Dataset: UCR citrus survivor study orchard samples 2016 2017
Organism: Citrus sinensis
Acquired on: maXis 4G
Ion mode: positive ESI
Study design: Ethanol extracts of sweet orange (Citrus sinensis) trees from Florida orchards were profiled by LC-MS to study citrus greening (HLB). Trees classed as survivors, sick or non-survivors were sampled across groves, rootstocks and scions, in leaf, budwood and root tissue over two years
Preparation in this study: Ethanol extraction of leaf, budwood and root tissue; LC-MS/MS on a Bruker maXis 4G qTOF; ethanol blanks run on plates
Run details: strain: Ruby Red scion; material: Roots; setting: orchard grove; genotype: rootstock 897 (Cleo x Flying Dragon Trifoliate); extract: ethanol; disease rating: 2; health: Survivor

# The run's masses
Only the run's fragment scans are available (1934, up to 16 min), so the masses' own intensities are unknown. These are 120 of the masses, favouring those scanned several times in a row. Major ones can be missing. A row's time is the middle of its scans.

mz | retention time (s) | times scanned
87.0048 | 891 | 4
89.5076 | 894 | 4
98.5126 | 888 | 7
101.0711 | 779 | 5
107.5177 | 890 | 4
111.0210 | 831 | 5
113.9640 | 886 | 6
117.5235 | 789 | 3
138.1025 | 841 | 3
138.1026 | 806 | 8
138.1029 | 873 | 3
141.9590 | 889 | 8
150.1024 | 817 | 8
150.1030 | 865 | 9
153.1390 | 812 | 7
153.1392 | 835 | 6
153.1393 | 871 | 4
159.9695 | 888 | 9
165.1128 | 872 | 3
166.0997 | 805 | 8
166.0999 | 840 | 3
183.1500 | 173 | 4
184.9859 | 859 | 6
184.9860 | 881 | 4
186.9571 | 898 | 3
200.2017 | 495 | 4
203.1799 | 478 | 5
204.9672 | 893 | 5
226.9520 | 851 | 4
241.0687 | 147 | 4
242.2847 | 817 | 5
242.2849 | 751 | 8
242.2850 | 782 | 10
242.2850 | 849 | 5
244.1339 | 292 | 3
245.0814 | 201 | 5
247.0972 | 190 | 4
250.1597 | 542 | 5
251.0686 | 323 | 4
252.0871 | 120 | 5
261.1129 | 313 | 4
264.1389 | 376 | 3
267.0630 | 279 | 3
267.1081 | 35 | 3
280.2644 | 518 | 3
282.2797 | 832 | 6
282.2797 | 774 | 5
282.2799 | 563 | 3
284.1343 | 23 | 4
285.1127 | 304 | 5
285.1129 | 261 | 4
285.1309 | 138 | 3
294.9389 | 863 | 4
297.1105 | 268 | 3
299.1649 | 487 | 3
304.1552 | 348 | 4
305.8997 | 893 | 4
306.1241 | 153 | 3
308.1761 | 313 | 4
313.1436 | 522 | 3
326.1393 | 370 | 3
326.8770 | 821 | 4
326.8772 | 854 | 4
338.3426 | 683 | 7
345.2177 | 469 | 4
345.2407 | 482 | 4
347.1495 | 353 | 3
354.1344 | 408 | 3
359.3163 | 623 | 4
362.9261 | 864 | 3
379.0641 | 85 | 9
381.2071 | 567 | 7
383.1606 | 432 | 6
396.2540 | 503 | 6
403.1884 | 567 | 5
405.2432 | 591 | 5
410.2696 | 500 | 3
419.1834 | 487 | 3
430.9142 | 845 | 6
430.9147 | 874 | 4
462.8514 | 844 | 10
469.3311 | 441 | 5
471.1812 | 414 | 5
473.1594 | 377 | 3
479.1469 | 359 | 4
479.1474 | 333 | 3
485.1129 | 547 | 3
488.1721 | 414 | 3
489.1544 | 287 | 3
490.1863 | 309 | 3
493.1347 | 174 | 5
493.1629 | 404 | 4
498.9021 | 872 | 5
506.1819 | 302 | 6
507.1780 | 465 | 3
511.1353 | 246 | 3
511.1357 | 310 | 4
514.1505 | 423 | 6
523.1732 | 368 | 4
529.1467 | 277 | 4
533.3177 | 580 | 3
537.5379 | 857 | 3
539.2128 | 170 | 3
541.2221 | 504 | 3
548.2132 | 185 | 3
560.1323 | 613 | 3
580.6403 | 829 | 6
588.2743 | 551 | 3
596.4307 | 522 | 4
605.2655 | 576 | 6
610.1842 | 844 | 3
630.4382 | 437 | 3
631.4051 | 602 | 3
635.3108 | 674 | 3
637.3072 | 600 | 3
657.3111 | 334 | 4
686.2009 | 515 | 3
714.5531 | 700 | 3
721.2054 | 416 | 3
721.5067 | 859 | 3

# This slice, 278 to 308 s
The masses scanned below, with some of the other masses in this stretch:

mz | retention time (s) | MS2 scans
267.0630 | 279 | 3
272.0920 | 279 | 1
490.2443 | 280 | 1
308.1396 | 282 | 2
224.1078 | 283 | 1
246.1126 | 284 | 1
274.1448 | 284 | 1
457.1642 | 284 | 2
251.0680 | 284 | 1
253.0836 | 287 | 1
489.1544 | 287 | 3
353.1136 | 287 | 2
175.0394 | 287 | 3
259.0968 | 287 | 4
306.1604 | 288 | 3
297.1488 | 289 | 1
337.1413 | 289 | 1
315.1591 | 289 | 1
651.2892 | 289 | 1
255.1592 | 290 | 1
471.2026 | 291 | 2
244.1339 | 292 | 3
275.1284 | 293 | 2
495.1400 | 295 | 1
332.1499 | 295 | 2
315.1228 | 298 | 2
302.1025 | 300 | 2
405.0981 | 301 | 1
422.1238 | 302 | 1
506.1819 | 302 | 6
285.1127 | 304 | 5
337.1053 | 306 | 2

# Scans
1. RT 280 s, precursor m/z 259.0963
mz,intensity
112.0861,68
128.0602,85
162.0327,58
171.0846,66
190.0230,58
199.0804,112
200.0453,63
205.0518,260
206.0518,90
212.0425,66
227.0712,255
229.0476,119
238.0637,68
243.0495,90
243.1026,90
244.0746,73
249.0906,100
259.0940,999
Precursor loses CH4O to 227.0712. Formula: undetermined. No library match.

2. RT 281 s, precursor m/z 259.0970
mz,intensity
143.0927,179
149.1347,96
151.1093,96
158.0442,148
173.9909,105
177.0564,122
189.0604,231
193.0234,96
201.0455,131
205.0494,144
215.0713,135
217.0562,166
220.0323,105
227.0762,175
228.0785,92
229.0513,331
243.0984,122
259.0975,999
Best ion formula, uncertain: C15H15O4+.

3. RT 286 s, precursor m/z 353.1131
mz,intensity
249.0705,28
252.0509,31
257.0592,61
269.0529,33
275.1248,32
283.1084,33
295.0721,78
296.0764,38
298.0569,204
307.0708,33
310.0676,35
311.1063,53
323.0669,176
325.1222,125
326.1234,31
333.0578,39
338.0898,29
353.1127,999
Best ion formula, uncertain: C19H17N2O5+. Confidence 0.60.
Peak assignments:
  353.1127: C19H17N2O5+ (precursor)
  325.1222: C18H17N2O4+ (loss of CO)
  323.0669: C17H11N2O5+ (loss of C2H6)
  311.1063: C17H15N2O4+ (loss of C2H2O)
  307.0708: C17H11N2O4+ (loss of C2H6O)
  295.0721: C16H11N2O4+ (loss of C3H6O)
  283.1084: C16H15N2O3+ (loss of C3H2O2)

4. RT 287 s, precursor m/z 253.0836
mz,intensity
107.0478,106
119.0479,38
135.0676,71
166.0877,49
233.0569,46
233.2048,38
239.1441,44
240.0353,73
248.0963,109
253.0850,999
Best ion formula, uncertain: C14H14NaO3+.

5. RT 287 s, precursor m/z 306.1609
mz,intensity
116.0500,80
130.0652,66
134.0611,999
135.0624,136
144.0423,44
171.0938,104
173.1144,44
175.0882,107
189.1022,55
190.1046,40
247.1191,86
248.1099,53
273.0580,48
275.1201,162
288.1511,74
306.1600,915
Ion C19H20N3O+, likely [M+H]+ of C19H19N3O; structure open. Confidence 0.97.
Peak assignments:
  288.1511: C19H18N3+ (loss of H2O)
  275.1201: C18H15N2O+ (loss of CH5N)
  248.1099: C17H14NO+ (loss of C2H6N2)
  189.1022: C11H13N2O+ (loss of C8H7N)
  175.0882: C10H11N2O+ (loss of C9H9N)
  171.0938: C11H11N2+ (loss of C8H9NO)
  134.0611: C8H8NO+ (loss of C11H12N2)
  130.0652: C9H8N+ (loss of C10H12N2O)
  116.0500: C8H6N+ (loss of C11H14N2O)

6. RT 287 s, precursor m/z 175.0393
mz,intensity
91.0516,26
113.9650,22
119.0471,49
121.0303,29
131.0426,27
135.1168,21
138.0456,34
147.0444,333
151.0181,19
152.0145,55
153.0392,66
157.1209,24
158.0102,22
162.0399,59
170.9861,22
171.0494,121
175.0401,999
Best ion formula, uncertain: C10H7O3+. A better scan would help confirm this.

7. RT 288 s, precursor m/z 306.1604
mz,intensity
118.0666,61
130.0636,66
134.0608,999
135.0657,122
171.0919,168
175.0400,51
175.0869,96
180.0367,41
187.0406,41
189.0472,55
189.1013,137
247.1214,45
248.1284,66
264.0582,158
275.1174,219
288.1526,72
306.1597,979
Ion C19H20N3O+, likely [M+H]+ of C19H19N3O; structure open. Confidence 0.95.
Peak assignments:
  306.1597: C19H20N3O+ (precursor)
  288.1526: C19H18N3+ (loss of H2O)
  275.1174: C18H15N2O+ (loss of CH5N)
  189.1013: C11H13N2O+ (loss of C8H7N)
  175.0869: C10H11N2O+ (loss of C9H9N)
  171.0919: C11H11N2+ (loss of C8H9NO)
  134.0608: C8H8NO+ (loss of C11H12N2)
  118.0666: C8H8N+ (loss of C11H12N2O)

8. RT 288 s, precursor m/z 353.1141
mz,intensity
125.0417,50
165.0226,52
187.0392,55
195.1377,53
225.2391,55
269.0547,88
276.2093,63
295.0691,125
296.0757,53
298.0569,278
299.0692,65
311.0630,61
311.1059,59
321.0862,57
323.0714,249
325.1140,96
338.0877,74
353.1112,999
Precursor loses C2H2O to 311.1059. Formula: undetermined. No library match.

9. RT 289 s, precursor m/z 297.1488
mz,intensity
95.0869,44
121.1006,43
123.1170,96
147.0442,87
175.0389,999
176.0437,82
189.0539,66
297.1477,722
Composition C19H21O3+; not identified further. Confidence 1.00.
Peak assignments:
  297.1477: C19H21O3+ (precursor)
  189.0539: C11H9O3+ (loss of C8H12)
  175.0389: C10H7O3+ (loss of C9H14)
  147.0442: C9H7O2+ (loss of C10H14O)
  123.1170: C9H15+ (loss of C10H6O3)
  121.1006: C9H13+ (loss of C10H8O3)
  95.0869: C7H11+

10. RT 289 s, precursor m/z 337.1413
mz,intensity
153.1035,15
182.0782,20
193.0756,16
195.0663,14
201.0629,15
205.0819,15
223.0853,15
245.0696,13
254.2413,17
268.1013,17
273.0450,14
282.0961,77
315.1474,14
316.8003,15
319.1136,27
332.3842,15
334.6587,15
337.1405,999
Composition C19H22NaO4+; not identified further. Another ion of the same compound would help confirm this.

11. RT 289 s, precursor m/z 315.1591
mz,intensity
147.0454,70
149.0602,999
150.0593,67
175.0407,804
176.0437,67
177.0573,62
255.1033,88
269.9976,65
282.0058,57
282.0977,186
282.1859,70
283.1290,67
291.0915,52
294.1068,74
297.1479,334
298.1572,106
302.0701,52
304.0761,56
Composition C19H23O4+; not identified further. Confidence 0.98.
Peak assignments:
  297.1479: C19H21O3+ (loss of H2O)
  255.1033: C16H15O3+ (loss of C3H8O)
  175.0407: C10H7O3+ (loss of C9H16O)
  149.0602: C9H9O2+ (loss of C10H14O2)
  147.0454: C9H7O2+ (loss of C10H16O2)

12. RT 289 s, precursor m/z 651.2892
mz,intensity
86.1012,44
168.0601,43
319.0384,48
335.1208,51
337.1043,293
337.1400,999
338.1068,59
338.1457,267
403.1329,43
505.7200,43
Best ion formula, uncertain: C38H44NaO8+. A better scan would help confirm this. Confidence 0.89.
Peak assignments:
  403.1329: C26H20NaO3+
  337.1400: C19H22NaO4+

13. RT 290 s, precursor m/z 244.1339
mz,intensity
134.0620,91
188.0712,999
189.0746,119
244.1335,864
Ion C15H18NO2+, likely [M+H]+ of C15H17NO2; structure open. Confidence 0.99.
Structure candidates for C15H17NO2 [M+H]+, most likely first:
  Cn1c(=O)c2c(c3ccccc31)OC(C)(C)CC2: 0.20
  other: 0.80
Peak assignments:
  244.1335: C15H18NO2+ (precursor)
  188.0712: C11H10NO2+ (loss of C4H8)

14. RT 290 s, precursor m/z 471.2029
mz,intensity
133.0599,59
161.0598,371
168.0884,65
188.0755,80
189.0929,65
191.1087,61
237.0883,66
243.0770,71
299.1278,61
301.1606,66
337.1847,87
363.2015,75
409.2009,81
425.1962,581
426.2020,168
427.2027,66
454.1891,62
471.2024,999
[M+H]+ of C26H30O8; best candidate, uncertain: Limonin, CC1(C)OC2CC(=O)OCC23C1CC(=O)C1(C)C3CCC2(C)C(c3ccoc3)OC(=O)C3OC321. Confidence 0.61.
Structure candidates for C26H30O8 [M+H]+, most likely first:
  Limonin, CC1(C)OC2CC(=O)OCC23C1CC(=O)C1(C)C3CCC2(C)C(c3ccoc3)OC(=O)C3OC321: 0.61
  CC1(C)OC2CC(=O)OCC23C1CC(=O)C1(C)C3CCC2(C)C(c3ccco3)OC(=O)C3OC321: 0.04
  CC(C)(O)C1CC(=O)C2(C)C3C(CC4(C)C(c5ccoc5)OC(=O)C5OC542)OC(=O)C=CC13C: 0.04
  CC1(C)OC2CC(=O)OCC23C1C(=O)CC1(C)C3CCC2(C)C(c3ccoc3)OC(=O)C3OC321: 0.04
  CC1(C)OC2CCC(=O)OC23C1CC(=O)C1(C)C3CCC2(C)C(c3ccoc3)OC(=O)C3OC321: 0.03
  other: 0.24
Peak assignments:
  471.2024: C26H31O8+ (precursor)
  425.1962: C25H29O6+ (loss of CH2O2)
  409.2009: C25H29O5+ (loss of CH2O3)
  301.1606: C22H21O+ (loss of C4H10O7)
  299.1278: C18H19O4+ (loss of C8H12O4)
  191.1087: C12H15O2+
  189.0929: C12H13O2+
  161.0598: C10H9O2+

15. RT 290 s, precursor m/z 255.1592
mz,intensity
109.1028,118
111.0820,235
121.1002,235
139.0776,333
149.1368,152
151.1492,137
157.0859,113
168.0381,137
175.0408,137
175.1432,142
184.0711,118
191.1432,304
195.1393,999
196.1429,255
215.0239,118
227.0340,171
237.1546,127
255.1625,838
Precursor loses C2H4O2 to 195.1393, CH2O2 + H2O to 191.1432, C6H10O4 to 109.1028. By mass alone: 151.1492 C11H19+, 111.0820 C7H11O+, 109.1028 C8H13+. Formula: undetermined. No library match.

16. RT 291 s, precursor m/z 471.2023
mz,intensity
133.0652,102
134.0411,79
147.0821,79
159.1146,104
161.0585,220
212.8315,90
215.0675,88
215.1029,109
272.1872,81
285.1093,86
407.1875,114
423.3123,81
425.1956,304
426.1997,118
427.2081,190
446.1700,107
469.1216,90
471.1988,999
Composition C26H31O8+; not identified further. A better scan would help confirm this.

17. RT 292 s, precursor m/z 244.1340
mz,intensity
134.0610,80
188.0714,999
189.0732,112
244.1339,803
Ion C15H18NO2+, likely [M+H]+ of C15H17NO2; structure open. Confidence 0.99.
Structure candidates for C15H17NO2 [M+H]+, most likely first:
  Cn1c(=O)c2c(c3ccccc31)OC(C)(C)CC2: 0.20
  other: 0.80
Peak assignments:
  244.1339: C15H18NO2+ (precursor)
  188.0714: C11H10NO2+ (loss of C4H8)
  134.0610: C8H8NO+ (loss of C7H10O)

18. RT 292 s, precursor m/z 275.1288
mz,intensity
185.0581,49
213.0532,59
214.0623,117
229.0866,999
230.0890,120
Ion C16H19O4+, likely [M+H]+ of C16H18O4; structure open. Confidence 0.99. Likely class: Coumarins and derivatives.
Structure candidates for C16H18O4 [M+H]+, most likely first:
  CCOC(C)(C)C=Cc1cc2ccc(=O)oc2cc1O (in silico): 0.06
  CCOC(C)(C)C1Cc2cc3ccc(=O)oc3cc2O1 (in silico): 0.05
  CCOC1Cc2cc3ccc(=O)oc3cc2OC1(C)C (in silico): 0.03
  other: 0.86
Peak assignments:
  229.0866: C14H13O3+ (loss of C2H6O)

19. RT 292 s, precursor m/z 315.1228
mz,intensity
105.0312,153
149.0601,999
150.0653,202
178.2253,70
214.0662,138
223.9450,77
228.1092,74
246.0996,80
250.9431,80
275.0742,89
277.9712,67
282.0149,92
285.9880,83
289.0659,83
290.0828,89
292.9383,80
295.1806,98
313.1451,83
[M+H]+ of C18H18O5; a weak lead is Diethylene glycol dibenzoate, O=C(OCCOCCOC(=O)c1ccccc1)c1ccccc1 or something close to it. Confidence 0.58.
Structure candidates for C18H18O5 [M+H]+, most likely first:
  Diethylene glycol dibenzoate, O=C(OCCOCCOC(=O)c1ccccc1)c1ccccc1: 0.43
  other: 0.57
Peak assignments:
  149.0601: C9H9O2+ (loss of C9H10O3)

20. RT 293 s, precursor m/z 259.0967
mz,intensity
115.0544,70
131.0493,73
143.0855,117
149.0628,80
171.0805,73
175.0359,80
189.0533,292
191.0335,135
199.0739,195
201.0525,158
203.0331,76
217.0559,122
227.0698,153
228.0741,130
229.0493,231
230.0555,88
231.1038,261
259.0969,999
Ion C15H15O4+, likely [M+H]+ of C15H14O4; structure open.

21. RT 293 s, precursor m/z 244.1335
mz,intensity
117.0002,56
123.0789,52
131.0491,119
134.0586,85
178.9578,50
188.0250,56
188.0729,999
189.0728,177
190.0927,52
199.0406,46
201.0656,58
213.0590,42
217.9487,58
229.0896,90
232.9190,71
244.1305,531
Precursor loses C4H8 to 188.0729. Candidate ion formulas, none certain: C15H18NO2+ 0.19. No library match.

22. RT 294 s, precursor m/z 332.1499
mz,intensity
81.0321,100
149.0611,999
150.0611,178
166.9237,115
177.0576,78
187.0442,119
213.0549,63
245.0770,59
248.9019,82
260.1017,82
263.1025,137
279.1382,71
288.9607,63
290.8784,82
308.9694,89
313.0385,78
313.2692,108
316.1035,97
Best ion formula, uncertain: C18H22NO5+. Confidence 0.63.
Peak assignments:
  213.0549: C13H9O3+ (loss of C5H13NO2)
  149.0611: C9H9O2+ (loss of C9H13NO3)

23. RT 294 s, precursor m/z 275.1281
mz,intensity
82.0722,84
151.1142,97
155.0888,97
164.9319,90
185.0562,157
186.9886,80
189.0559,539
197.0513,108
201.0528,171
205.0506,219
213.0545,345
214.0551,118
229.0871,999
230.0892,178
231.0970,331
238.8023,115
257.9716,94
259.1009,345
Ion C16H19O4+, likely [M+H]+ of C16H18O4; structure open. Confidence 0.71.
Structure candidates for C16H18O4 [M+H]+, most likely first:
  Prochaetoviridin A, CCC(C)C=Cc1cc2cc(O)c(C)c(O)c2c(=O)o1: 0.06
  CCOC(=O)C=Cc1ccc(C=CC(=O)OCC)cc1: 0.04
  other: 0.90
Peak assignments:
  229.0871: C14H13O3+ (loss of C2H6O)
  213.0545: C13H9O3+
  205.0506: C11H9O4+ (loss of C5H10)
  189.0559: C11H9O3+ (loss of C5H10O)

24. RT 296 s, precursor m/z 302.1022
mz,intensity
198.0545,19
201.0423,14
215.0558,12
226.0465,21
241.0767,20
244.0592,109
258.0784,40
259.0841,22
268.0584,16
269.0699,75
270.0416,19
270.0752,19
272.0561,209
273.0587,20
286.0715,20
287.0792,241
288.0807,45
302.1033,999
Ion C16H16NO5+, likely [M+H]+ of C16H15NO5; structure open. Confidence 0.98.
Peak assignments:
  302.1033: C16H16NO5+ (precursor)
  286.0715: C15H12NO5+ (loss of CH4)
  272.0561: C14H10NO5+ (loss of C2H6)
  258.0784: C14H12NO4+ (loss of C2H4O)
  244.0592: C13H10NO4+ (loss of C3H6O)
  198.0545: C12H8NO2+ (loss of C4H8O3)

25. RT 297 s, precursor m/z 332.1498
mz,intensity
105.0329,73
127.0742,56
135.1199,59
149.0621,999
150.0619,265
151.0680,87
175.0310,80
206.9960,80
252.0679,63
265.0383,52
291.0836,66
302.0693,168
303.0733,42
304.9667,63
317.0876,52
Composition C18H22NO5+; not identified further. A better scan would help confirm this. Some main peaks are unassigned, so the spectrum may be mixed.

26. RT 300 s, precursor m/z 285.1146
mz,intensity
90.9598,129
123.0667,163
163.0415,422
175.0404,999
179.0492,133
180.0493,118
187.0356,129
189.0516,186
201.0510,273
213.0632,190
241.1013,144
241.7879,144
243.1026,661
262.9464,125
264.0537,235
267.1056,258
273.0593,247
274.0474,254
Best ion formula, uncertain: C17H17O4+. A better scan would help confirm this. Some main peaks are unassigned, so the spectrum may be mixed.

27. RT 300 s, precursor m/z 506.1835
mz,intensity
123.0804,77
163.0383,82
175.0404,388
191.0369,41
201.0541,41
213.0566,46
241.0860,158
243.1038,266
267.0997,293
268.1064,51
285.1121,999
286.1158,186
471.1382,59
Candidate ion formulas, none certain: C19H33NNaO13+ 0.16. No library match.

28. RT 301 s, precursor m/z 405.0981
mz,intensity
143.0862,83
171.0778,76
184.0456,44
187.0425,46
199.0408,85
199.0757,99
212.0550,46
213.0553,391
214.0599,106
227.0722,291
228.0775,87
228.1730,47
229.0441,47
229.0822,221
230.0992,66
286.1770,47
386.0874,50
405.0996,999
By mass alone: 143.0862 C11H11+. Formula: undetermined. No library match.

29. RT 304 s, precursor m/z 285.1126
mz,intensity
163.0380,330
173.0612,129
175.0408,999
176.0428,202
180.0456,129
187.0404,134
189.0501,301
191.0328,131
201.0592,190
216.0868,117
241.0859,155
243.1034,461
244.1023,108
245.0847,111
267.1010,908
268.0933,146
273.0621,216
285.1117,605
Composition C17H17O4+; not identified further. Confidence 0.92.
Peak assignments:
  285.1117: C17H17O4+ (precursor)
  267.1010: C17H15O3+ (loss of H2O)
  243.1034: C15H15O3+ (loss of C2H2O)
  241.0859: C15H13O3+ (loss of C2H4O)
  191.0328: C10H7O4+ (loss of C7H10)
  187.0404: C11H7O3+ (loss of C6H10O)
  175.0408: C10H7O3+ (loss of C7H10O)
  173.0612: C11H9O2+ (loss of C6H8O2)
  163.0380: C9H7O3+ (loss of C8H10O)

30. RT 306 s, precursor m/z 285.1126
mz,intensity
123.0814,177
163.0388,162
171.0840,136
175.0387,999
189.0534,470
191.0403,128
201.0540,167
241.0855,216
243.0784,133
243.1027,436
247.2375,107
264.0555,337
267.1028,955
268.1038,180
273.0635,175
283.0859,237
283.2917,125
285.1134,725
Composition C17H17O4+; not identified further. Confidence 0.91.
Peak assignments:
  285.1134: C17H17O4+ (precursor)
  267.1028: C17H15O3+ (loss of H2O)
  243.1027: C15H15O3+ (loss of C2H2O)
  241.0855: C15H13O3+ (loss of C2H4O)
  201.0540: C12H9O3+ (loss of C5H8O)
  175.0387: C10H7O3+ (loss of C7H10O)
  163.0388: C9H7O3+ (loss of C8H10O)
  123.0814: C8H11O+ (loss of C9H6O3)

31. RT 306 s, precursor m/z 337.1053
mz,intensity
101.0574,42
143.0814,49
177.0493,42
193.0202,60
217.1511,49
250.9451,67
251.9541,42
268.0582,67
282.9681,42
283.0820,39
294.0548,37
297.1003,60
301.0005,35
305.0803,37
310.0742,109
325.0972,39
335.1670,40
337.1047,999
Composition C18H18NaO5+; not identified further. Another ion of the same compound would help confirm this.

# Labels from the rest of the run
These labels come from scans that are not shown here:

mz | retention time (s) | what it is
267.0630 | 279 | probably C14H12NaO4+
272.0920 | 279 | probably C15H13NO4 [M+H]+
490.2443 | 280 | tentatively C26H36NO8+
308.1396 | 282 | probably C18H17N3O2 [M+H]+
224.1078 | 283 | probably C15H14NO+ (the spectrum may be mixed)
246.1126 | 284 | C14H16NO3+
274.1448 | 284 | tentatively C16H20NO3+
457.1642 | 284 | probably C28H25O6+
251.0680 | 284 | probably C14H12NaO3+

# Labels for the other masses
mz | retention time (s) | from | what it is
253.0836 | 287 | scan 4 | tentatively C14H14NaO3+
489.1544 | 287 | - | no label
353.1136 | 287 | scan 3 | tentatively C19H17N2O5+
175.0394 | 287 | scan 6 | tentatively C10H7O3+
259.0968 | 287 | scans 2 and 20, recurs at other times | probably C15H14O4 [M+H]+ (perhaps background, or a peak's tail)
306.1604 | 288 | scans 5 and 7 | probably C19H19N3O [M+H]+
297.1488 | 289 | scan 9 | C19H21O3+
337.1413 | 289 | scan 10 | probably C19H22NaO4+
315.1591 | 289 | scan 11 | C19H23O4+
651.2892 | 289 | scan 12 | tentatively C38H44NaO8+
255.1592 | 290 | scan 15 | no label
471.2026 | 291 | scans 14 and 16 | tentatively Limonin, C26H30O8 [M+H]+
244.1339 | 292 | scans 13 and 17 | probably C15H17NO2 [M+H]+
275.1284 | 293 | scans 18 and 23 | probably C16H18O4 [M+H]+
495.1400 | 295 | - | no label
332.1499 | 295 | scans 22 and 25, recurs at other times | tentatively C18H22NO5+ (perhaps background, or a peak's tail)
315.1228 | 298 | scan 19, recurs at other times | tentatively Diethylene glycol dibenzoate or an isomer, C18H18O5 [M+H]+, usually a lab contaminant (perhaps background, or a peak's tail)
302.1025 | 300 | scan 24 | probably C16H15NO5 [M+H]+
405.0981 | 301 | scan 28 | no label
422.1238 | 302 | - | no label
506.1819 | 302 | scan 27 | no label
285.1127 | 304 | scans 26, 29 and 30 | tentatively C17H17O4+ (the spectrum may be mixed)
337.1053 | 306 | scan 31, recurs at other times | probably C18H18NaO5+ (perhaps background, or a peak's tail)